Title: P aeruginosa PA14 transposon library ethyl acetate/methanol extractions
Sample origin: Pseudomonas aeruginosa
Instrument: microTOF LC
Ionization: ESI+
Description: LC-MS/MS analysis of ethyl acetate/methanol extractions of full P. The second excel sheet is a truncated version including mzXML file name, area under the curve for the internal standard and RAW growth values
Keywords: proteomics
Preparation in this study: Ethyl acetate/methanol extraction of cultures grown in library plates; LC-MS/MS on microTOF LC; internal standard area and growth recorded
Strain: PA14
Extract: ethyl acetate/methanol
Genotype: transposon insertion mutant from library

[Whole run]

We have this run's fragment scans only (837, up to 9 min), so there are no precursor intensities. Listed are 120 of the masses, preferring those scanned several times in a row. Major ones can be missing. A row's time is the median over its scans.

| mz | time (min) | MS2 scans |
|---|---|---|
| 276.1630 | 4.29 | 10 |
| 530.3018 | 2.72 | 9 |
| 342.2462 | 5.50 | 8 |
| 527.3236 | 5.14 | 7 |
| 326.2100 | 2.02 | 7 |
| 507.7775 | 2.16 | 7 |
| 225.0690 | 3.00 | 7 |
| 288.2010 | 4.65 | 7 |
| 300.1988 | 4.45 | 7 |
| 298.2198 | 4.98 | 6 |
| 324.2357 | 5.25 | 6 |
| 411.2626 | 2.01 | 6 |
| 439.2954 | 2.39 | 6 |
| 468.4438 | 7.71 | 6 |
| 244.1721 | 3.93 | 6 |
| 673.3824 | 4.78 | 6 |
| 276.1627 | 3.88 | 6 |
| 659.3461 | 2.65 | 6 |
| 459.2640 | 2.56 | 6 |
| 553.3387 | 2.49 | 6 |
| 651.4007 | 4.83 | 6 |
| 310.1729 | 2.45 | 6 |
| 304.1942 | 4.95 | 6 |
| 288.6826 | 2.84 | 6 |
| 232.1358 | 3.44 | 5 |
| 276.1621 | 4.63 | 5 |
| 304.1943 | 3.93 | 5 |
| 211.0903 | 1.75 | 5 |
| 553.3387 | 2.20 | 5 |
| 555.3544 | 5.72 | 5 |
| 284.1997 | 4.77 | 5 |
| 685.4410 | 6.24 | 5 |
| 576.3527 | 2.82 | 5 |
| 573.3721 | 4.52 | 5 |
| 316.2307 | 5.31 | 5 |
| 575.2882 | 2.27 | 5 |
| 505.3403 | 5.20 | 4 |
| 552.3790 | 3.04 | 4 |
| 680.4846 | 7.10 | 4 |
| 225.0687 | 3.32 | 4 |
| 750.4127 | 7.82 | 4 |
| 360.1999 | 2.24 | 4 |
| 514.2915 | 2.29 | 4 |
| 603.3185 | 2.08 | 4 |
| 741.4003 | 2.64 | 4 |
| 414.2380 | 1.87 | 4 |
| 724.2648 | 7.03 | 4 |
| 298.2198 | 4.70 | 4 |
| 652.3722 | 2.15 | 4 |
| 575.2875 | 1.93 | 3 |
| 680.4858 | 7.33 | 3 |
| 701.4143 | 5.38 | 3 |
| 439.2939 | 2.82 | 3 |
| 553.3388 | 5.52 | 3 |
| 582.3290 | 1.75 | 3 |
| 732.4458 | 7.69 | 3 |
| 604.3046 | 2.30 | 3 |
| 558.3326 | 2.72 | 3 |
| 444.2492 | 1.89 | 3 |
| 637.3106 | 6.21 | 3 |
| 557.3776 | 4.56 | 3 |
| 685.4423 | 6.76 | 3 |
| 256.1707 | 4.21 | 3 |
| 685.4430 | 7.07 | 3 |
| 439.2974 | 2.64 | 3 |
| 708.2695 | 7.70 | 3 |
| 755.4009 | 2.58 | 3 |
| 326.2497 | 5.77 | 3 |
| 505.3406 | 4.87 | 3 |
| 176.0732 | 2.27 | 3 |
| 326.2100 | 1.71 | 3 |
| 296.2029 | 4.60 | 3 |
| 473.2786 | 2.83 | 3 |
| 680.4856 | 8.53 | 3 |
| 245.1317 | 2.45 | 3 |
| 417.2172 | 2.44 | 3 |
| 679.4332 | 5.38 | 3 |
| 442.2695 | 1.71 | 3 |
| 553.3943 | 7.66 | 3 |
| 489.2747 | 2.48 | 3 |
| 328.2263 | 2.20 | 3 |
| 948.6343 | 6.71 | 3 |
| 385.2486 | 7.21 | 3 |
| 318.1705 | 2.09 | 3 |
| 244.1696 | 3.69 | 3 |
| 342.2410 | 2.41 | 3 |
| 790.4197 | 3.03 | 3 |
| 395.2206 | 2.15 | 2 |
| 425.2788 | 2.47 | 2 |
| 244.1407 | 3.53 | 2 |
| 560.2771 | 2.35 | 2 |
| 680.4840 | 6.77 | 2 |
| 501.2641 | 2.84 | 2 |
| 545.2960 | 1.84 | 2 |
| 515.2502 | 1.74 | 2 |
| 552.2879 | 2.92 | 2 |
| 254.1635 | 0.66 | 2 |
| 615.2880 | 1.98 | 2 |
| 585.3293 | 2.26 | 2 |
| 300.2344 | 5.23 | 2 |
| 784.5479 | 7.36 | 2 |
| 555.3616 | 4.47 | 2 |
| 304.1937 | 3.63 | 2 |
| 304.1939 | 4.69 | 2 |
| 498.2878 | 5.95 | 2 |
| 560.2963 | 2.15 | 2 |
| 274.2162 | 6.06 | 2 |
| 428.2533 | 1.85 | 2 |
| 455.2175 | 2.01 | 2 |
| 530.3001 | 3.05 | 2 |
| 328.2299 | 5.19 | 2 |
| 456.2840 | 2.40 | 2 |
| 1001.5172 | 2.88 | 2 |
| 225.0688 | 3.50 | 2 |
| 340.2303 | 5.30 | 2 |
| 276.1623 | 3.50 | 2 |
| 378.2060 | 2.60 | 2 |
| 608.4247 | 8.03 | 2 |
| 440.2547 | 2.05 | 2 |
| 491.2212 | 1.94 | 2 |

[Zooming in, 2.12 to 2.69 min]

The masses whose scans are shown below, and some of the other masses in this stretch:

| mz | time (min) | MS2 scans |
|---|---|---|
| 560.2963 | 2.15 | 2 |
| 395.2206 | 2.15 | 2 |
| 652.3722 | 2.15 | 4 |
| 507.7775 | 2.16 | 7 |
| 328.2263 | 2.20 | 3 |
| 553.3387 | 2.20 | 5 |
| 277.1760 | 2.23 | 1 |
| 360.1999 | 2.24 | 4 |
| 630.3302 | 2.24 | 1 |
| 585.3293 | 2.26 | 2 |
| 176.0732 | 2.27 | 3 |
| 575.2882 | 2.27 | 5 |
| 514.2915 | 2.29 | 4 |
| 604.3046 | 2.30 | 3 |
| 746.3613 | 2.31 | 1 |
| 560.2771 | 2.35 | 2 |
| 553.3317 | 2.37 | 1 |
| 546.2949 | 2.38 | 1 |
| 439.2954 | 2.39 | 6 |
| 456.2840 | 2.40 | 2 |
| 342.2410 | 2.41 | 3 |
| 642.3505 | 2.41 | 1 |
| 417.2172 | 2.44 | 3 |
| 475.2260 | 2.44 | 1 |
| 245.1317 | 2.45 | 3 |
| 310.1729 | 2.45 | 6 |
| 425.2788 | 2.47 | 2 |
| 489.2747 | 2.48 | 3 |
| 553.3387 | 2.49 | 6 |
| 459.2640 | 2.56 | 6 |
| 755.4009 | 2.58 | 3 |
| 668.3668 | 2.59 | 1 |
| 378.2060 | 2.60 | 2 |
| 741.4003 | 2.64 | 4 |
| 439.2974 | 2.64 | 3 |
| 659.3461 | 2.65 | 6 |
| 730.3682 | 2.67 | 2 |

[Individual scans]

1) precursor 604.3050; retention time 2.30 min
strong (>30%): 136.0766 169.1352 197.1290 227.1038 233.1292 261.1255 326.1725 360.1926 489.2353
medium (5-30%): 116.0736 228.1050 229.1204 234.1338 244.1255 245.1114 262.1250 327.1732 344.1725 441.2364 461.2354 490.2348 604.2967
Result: [M+H]+ of C29H41N5O9; probably beta-casochemotide-1, CC(C)C(NC(=O)C1CCCN1C(=O)C(N)Cc1ccc(O)cc1)C(=O)NC(CCC(=O)O)C(=O)N1CCCC1C(=O)O or a near isomer.
Peak formulas, by exact mass:
604.2967 = precursor
489.2353 = C24H33N4O7+
461.2354 = C23H33N4O6+
262.1250 = C18H16NO+
244.1255 = C5H18N5O6+
233.1292 = C13H17N2O2+
227.1038 = C10H15N2O4+
197.1290 = C10H17N2O2+
169.1352 = C9H17N2O+
136.0766 = C8H10NO+

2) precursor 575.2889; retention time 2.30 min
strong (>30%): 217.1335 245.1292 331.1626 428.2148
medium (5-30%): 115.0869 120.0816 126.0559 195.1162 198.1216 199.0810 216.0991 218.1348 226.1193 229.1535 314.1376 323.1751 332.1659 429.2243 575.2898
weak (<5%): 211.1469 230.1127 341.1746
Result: [M+H]+ of C27H38N6O8; probably NC(=O)CCC(NC(=O)C1CCCN1C(=O)C1CCCN1C(=O)C(N)Cc1ccccc1)C(=O)NC(CO)C(=O)O or a near isomer.
Peak formulas, by exact mass:
429.2243 = C21H29N6O4+
245.1292 = C14H17N2O2+
230.1127 = C9H16N3O4+
229.1535 = C11H21N2O3+
226.1193 = C10H16N3O3+
217.1335 = C13H17N2O+
216.0991 = C8H14N3O4+
211.1469 = C16H19+
195.1162 = C15H15+
126.0559 = C6H8NO2+
120.0816 = C8H10N+
115.0869 = C5H11N2O+

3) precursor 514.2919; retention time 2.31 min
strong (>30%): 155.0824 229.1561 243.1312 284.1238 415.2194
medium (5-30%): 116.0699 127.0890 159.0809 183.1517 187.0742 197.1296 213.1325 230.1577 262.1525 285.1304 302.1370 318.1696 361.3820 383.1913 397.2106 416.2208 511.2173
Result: Likely formula C23H39N5O8 ([M+H]+, ion C23H40N5O8+). A better scan would help confirm this.
Peak formulas, by exact mass:
415.2194 = C18H31N4O7+ loss of C5H9NO
383.1913 = C17H27N4O6+
302.1370 = C12H20N3O6+
284.1238 = C12H18N3O5+
213.1325 = C9H17N4O2+
197.1296 = C10H17N2O2+
187.0742 = C12H11O2+
159.0809 = C11H11O+
155.0824 = C7H11N2O2+
116.0699 = C5H10NO2+

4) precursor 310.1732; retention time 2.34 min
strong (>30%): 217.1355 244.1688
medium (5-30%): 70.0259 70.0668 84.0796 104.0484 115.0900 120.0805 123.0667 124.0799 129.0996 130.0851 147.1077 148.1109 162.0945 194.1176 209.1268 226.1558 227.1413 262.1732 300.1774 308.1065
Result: Ion formula probably C19H21FN3+. A better scan would help confirm this. Some main peaks are unassigned, so the spectrum may be mixed.

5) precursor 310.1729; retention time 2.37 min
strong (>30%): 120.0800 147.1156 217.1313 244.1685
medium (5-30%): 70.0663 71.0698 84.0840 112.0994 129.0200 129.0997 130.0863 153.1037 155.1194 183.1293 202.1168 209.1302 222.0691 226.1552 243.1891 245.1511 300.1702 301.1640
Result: Ion formula probably C19H21FN3+. A better scan would help confirm this. Some main peaks are unassigned, so the spectrum may be mixed.

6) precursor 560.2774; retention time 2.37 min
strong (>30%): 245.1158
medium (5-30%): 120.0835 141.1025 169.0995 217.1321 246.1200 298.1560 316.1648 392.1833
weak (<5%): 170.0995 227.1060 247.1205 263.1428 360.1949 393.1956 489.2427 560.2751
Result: [M+H]+ of C27H37N5O8; probably CC(N)C(=O)N1CCCC1C(=O)NC(Cc1ccccc1)C(=O)N1CCCC1C(=O)NC(CCC(=O)O)C(=O)O or a near isomer.
Peak formulas, by exact mass:
560.2751 = precursor
263.1428 = C19H19O+
169.0995 = C13H13+
141.1025 = C7H13N2O+

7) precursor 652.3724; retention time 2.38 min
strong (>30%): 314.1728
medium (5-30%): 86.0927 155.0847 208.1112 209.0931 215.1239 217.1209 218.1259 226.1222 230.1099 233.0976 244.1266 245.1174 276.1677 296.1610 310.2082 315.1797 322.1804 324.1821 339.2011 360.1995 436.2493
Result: Likely formula C30H49N7O9 ([M+H]+, ion C30H50N7O9+). A better scan would help confirm this.
Peak formulas, by exact mass:
310.2082 = C11H28N5O5+
226.1222 = C15H16NO+
215.1239 = C7H15N6O2+
209.0931 = C10H13N2O3+
208.1112 = C15H14N+
155.0847 = C12H11+

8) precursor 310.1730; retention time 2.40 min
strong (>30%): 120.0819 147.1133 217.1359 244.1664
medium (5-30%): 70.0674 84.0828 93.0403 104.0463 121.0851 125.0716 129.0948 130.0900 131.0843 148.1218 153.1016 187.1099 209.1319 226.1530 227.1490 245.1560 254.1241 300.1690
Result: Ion formula probably C19H21FN3+. A better scan would help confirm this. Some main peaks are unassigned, so the spectrum may be mixed.

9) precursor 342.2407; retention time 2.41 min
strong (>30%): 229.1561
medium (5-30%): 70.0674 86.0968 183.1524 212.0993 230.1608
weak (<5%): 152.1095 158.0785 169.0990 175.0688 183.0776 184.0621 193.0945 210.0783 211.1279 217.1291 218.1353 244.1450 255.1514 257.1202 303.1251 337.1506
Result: Tentatively diprotin A, CCC(C)C(N)C(=O)N1CCCC1C(=O)NC(C(=O)O)C(C)CC or a related isomer (C17H31N3O4, [M+H]+).
Peak formulas, by exact mass:
86.0968 = C5H12N+
Chance of each structure for C17H31N3O4 [M+H]+:
diprotin A, CCC(C)C(N)C(=O)N1CCCC1C(=O)NC(C(=O)O)C(C)CC (32%)
none of these (68%)

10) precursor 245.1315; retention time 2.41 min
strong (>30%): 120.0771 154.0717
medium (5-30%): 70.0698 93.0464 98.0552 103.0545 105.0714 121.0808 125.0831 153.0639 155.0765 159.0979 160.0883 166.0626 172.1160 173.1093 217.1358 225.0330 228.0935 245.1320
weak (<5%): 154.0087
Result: Ion formula probably C14H17N2O2+. A better scan would help confirm this. Some main peaks are unassigned, so the spectrum may be mixed.

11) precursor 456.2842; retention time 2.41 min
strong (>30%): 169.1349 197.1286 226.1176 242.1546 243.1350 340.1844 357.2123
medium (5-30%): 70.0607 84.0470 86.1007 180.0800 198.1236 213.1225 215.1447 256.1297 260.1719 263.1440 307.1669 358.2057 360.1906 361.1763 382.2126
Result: Likely formula C21H37N5O6 ([M+H]+, ion C21H38N5O6+). A better scan would help confirm this.
Peak formulas, by exact mass:
382.2126 = C17H28N5O5+ loss of C4H10O
358.2057 = C15H28N5O5+ loss of C6H10O
357.2123 = C16H29N4O5+ loss of C5H9NO
340.1844 = C16H26N3O5+
307.1669 = C16H23N2O4+
260.1719 = C10H22N5O3+
256.1297 = C11H18N3O4+
242.1546 = C16H20NO+
226.1176 = C10H16N3O3+
215.1447 = C15H19O+
213.1225 = C10H17N2O3+
198.1236 = C9H16N3O2+
197.1286 = C10H17N2O2+
180.0800 = C13H10N+
169.1349 = C9H17N2O+
Chance of each structure for C21H37N5O6 [M+H]+:
CC(C)CC(NC(=O)C(CCC(N)=O)NC(=O)C1CCCN1C(=O)C(N)C(C)C)C(=O)O (in silico) (14%)
CCC(C)C(NC(=O)C(CCC(N)=O)NC(=O)C1CCCN1C(=O)C(N)C(C)C)C(=O)O (in silico) (4%)
none of these (82%)

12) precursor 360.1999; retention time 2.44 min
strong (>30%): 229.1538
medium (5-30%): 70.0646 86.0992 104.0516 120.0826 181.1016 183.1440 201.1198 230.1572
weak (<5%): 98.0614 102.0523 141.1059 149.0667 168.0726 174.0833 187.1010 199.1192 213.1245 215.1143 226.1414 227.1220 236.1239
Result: Ion formula probably C16H30N3O4S+. A better scan would help confirm this.
Peak formulas, by exact mass:
229.1538 = C11H21N2O3+
213.1245 = C10H17N2O3+
104.0516 = C4H10NS+
70.0646 = C4H8N+
Chance of each structure for C16H29N3O4S [M+H]+:
Met-Pro-Ile, CCC(C)C(NC(=O)C1CCCN1C(=O)C(N)CCSC)C(=O)O (17%)
Met-Pro-Leu, CSCCC(N)C(=O)N1CCCC1C(=O)NC(CC(C)C)C(=O)O (5%)
none of these (78%)

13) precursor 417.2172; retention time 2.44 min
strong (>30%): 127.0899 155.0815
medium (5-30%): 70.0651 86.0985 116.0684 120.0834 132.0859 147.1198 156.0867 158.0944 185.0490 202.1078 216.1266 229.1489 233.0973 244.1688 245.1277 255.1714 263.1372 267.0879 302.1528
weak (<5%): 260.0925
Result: Likely formula C21H28N4O5 ([M+H]+, ion C21H29N4O5+). A better scan would help confirm this.
Peak formulas, by exact mass:
260.0925 = C14H14NO4+
245.1277 = C14H17N2O2+
244.1688 = C16H22NO+
202.1078 = C9H16NO4+
155.0815 = C7H11N2O2+
70.0651 = C4H8N+
Chance of each structure for C21H28N4O5 [M+H]+:
NCC(=O)N1CCCC1C(=O)NC(Cc1ccccc1)C(=O)N1CCCC1C(=O)O (in silico) (12%)
none of these (88%)

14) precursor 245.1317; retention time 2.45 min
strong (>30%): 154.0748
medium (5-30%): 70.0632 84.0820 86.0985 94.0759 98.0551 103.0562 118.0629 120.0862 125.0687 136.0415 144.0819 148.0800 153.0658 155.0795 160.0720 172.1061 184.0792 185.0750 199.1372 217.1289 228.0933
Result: Ion formula probably C14H17N2O2+. A better scan would help confirm this.

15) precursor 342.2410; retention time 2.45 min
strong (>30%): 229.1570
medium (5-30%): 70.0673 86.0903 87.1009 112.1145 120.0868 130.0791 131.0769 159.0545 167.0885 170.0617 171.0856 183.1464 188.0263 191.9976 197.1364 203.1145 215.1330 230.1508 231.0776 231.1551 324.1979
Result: Tentatively diprotin A, CCC(C)C(N)C(=O)N1CCCC1C(=O)NC(C(=O)O)C(C)CC or a related isomer (C17H31N3O4, [M+H]+). A better scan would help confirm this.
Peak formulas, by exact mass:
230.1508 = C10H20N3O3+
170.0617 = C11H8NO+
159.0545 = C9H7N2O+
Chance of each structure for C17H31N3O4 [M+H]+:
diprotin A, CCC(C)C(N)C(=O)N1CCCC1C(=O)NC(C(=O)O)C(C)CC (17%)
Ile-Pro-Leu, CCC(C)C(N)C(=O)N1CCCC1C(=O)NC(CC(C)C)C(=O)O (4%)
none of these (79%)

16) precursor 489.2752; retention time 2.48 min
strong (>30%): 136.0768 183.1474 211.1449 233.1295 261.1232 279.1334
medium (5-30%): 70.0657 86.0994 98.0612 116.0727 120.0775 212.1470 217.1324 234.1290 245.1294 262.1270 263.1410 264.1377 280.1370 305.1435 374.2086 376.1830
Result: Tentatively CC(C)CC(N)C(=O)N1CCCC1C(=O)NC(Cc1ccc(O)cc1)C(=O)N1CCCC1C(=O)O or a related isomer (C25H36N4O6, [M+H]+). A better scan would help confirm this.
Peak formulas, by exact mass:
376.1830 = C19H26N3O5+
374.2086 = C20H28N3O4+
305.1435 = C11H21N4O6+
279.1334 = C14H19N2O4+
264.1377 = C18H18NO+
261.1232 = C14H17N2O3+
245.1294 = C14H17N2O2+
234.1290 = C17H16N+
233.1295 = C13H17N2O2+
217.1324 = C13H17N2O+
211.1449 = C11H19N2O2+
183.1474 = C10H19N2O+
136.0768 = C8H10NO+
120.0775 = C3H10N3O2+
98.0612 = C5H8NO+
70.0657 = C4H8N+
Chance of each structure for C25H36N4O6 [M+H]+:
CC(C)CC(N)C(=O)N1CCCC1C(=O)NC(Cc1ccc(O)cc1)C(=O)N1CCCC1C(=O)O (27%)
CCC(C)C(N)C(=O)N1CCCC1C(=O)NC(Cc1ccc(O)cc1)C(=O)N1CCCC1C(=O)O (in silico) (4%)
none of these (69%)

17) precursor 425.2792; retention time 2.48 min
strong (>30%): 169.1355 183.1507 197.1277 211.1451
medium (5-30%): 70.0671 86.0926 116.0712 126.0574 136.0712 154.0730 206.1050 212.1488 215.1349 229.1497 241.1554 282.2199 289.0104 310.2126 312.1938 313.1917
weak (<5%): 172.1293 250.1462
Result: Likely formula C21H36N4O5 ([M+H]+, ion C21H37N4O5+). A better scan would help confirm this.
Peak formulas, by exact mass:
313.1917 = C19H25N2O2+
310.2126 = C16H28N3O3+
250.1462 = C14H20NO3+
241.1554 = C12H21N2O3+
211.1451 = C11H19N2O2+
197.1277 = C10H17N2O2+
183.1507 = C10H19N2O+
169.1355 = C9H17N2O+
136.0712 = C3H10N3O3+
116.0712 = C5H10NO2+
Chance of each structure for C21H36N4O5 [M+H]+:
CC(C)CC(N)C(=O)N1CCCC1C(=O)NC(C(=O)N1CCCC1C(=O)O)C(C)C (in silico) (12%)
CCC(C)C(N)C(=O)N1CCCC1C(=O)NC(C(=O)N1CCCC1C(=O)O)C(C)C (in silico) (4%)
none of these (84%)

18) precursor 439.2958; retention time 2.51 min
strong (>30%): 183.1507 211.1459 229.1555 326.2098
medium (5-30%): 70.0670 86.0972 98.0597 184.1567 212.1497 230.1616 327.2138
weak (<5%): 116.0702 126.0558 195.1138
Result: Ion formula probably C22H39N4O5+. A better scan would help confirm this.
Peak formulas, by exact mass:
229.1555 = C11H21N2O3+
195.1138 = C10H15N2O2+
183.1507 = C10H19N2O+
126.0558 = C6H8NO2+
98.0597 = C5H8NO+
86.0972 = C5H12N+
70.0670 = C4H8N+

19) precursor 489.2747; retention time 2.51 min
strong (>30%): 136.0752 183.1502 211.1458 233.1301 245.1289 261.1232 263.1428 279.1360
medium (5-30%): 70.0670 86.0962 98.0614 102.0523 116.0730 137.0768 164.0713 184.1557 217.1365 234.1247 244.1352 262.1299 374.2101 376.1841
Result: Tentatively CC(C)CC(N)C(=O)N1CCCC1C(=O)NC(Cc1ccc(O)cc1)C(=O)N1CCCC1C(=O)O or a related isomer (C25H36N4O6, [M+H]+).
Peak formulas, by exact mass:
376.1841 = C19H26N3O5+
263.1428 = C19H19O+
262.1299 = C11H20NO6+
261.1232 = C14H17N2O3+
245.1289 = C14H17N2O2+
244.1352 = C15H18NO2+
234.1247 = C12H16N3O2+
183.1502 = C10H19N2O+
164.0713 = C9H10NO2+
136.0752 = C8H10NO+
98.0614 = C5H8NO+
86.0962 = C5H12N+
70.0670 = C4H8N+
Chance of each structure for C25H36N4O6 [M+H]+:
CC(C)CC(N)C(=O)N1CCCC1C(=O)NC(Cc1ccc(O)cc1)C(=O)N1CCCC1C(=O)O (17%)
CCC(C)C(N)C(=O)N1CCCC1C(=O)NC(Cc1ccc(O)cc1)C(=O)N1CCCC1C(=O)O (in silico) (4%)
none of these (79%)

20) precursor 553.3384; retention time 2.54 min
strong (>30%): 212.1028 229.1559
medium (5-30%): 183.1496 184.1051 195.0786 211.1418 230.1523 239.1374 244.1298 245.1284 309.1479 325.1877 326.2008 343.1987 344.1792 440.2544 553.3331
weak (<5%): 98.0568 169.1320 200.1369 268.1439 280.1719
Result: Likely formula C26H44N6O7 ([M+H]+, ion C26H45N6O7+). A better scan would help confirm this.
Peak formulas, by exact mass:
553.3331 = precursor
344.1792 = C15H26N3O6+
326.2008 = C11H28N5O6+
325.1877 = C15H25N4O4+
280.1719 = C19H22NO+
268.1439 = C16H18N3O+
245.1284 = C14H17N2O2+
244.1298 = C10H18N3O4+
229.1559 = C11H21N2O3+
212.1028 = C9H14N3O3+
183.1496 = C10H19N2O+

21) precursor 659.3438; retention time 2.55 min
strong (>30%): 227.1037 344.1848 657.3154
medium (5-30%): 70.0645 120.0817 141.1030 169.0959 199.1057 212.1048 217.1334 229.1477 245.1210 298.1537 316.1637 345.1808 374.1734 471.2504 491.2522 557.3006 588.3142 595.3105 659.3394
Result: Likely formula C32H46N6O9 ([M+H]+, ion C32H47N6O9+). A better scan would help confirm this.
Peak formulas, by exact mass:
659.3394 = precursor
557.3006 = C29H41N4O7+
217.1334 = C13H17N2O+
141.1030 = C7H13N2O+
120.0817 = C8H10N+
70.0645 = C4H8N+
Chance of each structure for C32H46N6O9 [M+H]+:
CC(N)C(=O)N1CCCC1C(=O)NC(Cc1ccccc1)C(=O)N1CCCC1C(=O)NC(CCC(=O)O)C(=O)NC(C(=O)O)C(C)C (in silico) (16%)
none of these (84%)

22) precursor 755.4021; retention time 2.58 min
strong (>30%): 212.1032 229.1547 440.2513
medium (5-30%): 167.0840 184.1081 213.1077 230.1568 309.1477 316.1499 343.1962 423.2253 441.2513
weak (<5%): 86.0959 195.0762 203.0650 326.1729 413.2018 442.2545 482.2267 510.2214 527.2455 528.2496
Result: Likely formula C33H54N8O12 ([M+H]+, ion C33H55N8O12+).
Peak formulas, by exact mass:
229.1547 = C11H21N2O3+
212.1032 = C9H14N3O3+
184.1081 = C8H14N3O2+
167.0840 = C13H11+
86.0959 = C5H12N+

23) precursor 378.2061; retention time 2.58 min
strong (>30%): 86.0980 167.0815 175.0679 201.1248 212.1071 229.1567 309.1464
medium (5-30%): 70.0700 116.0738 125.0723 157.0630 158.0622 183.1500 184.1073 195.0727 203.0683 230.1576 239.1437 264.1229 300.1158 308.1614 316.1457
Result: Probably not a sample metabolite as such: magnesium adduct ion, MgC18H30N2O5+.

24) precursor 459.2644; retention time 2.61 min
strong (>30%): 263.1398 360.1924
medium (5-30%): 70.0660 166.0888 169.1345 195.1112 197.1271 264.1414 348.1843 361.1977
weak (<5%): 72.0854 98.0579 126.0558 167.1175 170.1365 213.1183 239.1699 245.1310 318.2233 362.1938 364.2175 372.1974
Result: Ion formula probably C24H35N4O5+. A better scan would help confirm this.
Peak formulas, by exact mass:
360.1924 = C19H26N3O4+ loss of C5H9NO
213.1183 = C5H17N4O5+
197.1271 = C10H17N2O2+
195.1112 = C10H15N2O2+
169.1345 = C9H17N2O+
70.0660 = C4H8N+
Chance of each structure for C24H34N4O5 [M+H]+:
CC(C)C(N)C(=O)N1CCCC1C(=O)N1CCCC1C(=O)NC(Cc1ccccc1)C(=O)O (in silico) (9%)
CC(C)C(NC(=O)C1CCCN1)C(=O)N1CCCC1C(=O)NC(Cc1ccccc1)C(=O)O (in silico) (3%)
none of these (88%)

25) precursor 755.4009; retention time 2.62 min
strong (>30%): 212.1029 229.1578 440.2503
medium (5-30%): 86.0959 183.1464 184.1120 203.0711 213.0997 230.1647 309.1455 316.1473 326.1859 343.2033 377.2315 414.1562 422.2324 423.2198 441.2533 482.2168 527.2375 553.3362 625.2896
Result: Likely formula C33H54N8O12 ([M+H]+, ion C33H55N8O12+).
Peak formulas, by exact mass:
230.1647 = C14H20N3+
229.1578 = C16H21O+
212.1029 = C9H14N3O3+
184.1120 = C13H14N+
86.0959 = C5H12N+

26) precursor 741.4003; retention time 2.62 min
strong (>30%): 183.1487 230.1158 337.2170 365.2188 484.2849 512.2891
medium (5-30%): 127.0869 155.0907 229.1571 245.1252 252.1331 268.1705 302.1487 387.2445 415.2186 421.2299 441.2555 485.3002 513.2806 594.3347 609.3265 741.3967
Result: Tentatively CCC(C)C(NC(=O)C1CCCN1C(=O)CNC(=O)C1CCCN1C(=O)C(N)Cc1ccccc1)C(=O)N1CCCC1C(=O)NC(CC(N)=O)C(=O)O or a related isomer (C36H52N8O9, [M+H]+). A better scan would help confirm this.
Peak formulas, by exact mass:
741.3967 = precursor
183.1487 = C10H19N2O+
127.0869 = C6H11N2O+

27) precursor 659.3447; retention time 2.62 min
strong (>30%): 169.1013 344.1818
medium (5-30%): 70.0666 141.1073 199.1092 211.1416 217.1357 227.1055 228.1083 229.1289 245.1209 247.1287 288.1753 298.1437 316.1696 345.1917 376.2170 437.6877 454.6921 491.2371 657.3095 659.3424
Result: Ion formula probably C32H47N6O9+. A better scan would help confirm this.
Peak formulas, by exact mass:
659.3424 = precursor
298.1437 = C18H20NO3+
288.1753 = C21H22N+
229.1289 = C9H17N4O3+
217.1357 = C13H17N2O+
199.1092 = C9H15N2O3+
169.1013 = C13H13+
70.0666 = C4H8N+
Chance of each structure for C32H46N6O9 [M+H]+:
CC(N)C(=O)N1CCCC1C(=O)NC(Cc1ccccc1)C(=O)N1CCCC1C(=O)NC(CCC(=O)O)C(=O)NC(C(=O)O)C(C)C (in silico) (15%)
none of these (85%)

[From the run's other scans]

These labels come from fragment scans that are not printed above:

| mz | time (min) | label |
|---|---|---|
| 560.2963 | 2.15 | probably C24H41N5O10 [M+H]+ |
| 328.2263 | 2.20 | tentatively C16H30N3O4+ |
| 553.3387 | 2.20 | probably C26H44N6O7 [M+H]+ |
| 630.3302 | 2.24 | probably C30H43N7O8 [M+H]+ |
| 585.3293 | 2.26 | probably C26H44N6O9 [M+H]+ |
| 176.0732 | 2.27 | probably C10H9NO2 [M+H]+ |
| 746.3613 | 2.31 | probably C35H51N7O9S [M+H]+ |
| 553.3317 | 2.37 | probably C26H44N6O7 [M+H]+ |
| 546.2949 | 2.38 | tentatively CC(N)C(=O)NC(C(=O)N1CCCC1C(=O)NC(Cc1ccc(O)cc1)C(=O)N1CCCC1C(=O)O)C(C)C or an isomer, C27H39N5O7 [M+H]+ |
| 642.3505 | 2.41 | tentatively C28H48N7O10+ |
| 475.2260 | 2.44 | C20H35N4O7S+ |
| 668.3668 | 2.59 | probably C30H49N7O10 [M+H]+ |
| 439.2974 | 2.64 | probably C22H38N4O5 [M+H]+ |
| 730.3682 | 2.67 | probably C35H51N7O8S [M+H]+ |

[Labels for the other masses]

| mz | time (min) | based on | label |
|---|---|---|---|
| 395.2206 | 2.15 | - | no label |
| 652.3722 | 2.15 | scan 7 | probably C30H49N7O9 [M+H]+ |
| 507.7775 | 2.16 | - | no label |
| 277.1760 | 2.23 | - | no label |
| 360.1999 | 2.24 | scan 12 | tentatively C16H30N3O4S+ |
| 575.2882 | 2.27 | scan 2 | likely NC(=O)CCC(NC(=O)C1CCCN1C(=O)C1CCCN1C(=O)C(N)Cc1ccccc1)C(=O)NC(CO)C(=O)O or an isomer, C27H38N6O8 [M+H]+ |
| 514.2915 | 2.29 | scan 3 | probably C23H39N5O8 [M+H]+ |
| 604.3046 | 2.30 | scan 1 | likely beta-casochemotide-1 or an isomer, C29H41N5O9 [M+H]+ |
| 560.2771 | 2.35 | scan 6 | likely CC(N)C(=O)N1CCCC1C(=O)NC(Cc1ccccc1)C(=O)N1CCCC1C(=O)NC(CCC(=O)O)C(=O)O or an isomer, C27H37N5O8 [M+H]+ |
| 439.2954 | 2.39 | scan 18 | tentatively C22H39N4O5+ |
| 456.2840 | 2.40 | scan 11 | probably C21H37N5O6 [M+H]+ |
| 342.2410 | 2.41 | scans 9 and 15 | tentatively diprotin A or an isomer, C17H31N3O4 [M+H]+ |
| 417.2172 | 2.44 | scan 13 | probably C21H28N4O5 [M+H]+ |
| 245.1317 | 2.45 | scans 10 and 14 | tentatively C14H17N2O2+ (the spectrum may be mixed) |
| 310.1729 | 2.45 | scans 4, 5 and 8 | tentatively C19H21FN3+ (the spectrum may be mixed) |
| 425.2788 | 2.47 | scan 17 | probably C21H36N4O5 [M+H]+ |
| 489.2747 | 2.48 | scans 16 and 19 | tentatively CC(C)CC(N)C(=O)N1CCCC1C(=O)NC(Cc1ccc(O)cc1)C(=O)N1CCCC1C(=O)O or an isomer, C25H36N4O6 [M+H]+ |
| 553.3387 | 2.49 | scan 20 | probably C26H44N6O7 [M+H]+ |
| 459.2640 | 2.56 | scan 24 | tentatively C24H35N4O5+ |
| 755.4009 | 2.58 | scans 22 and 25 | probably C33H54N8O12 [M+H]+ |
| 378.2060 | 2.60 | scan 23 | probably a magnesium adduct ion |
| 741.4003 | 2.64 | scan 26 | tentatively CCC(C)C(NC(=O)C1CCCN1C(=O)CNC(=O)C1CCCN1C(=O)C(N)Cc1ccccc1)C(=O)N1CCCC1C(=O)NC(CC(N)=O)C(=O)O or an isomer, C36H52N8O9 [M+H]+ |
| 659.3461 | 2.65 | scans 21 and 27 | probably C32H46N6O9 [M+H]+ |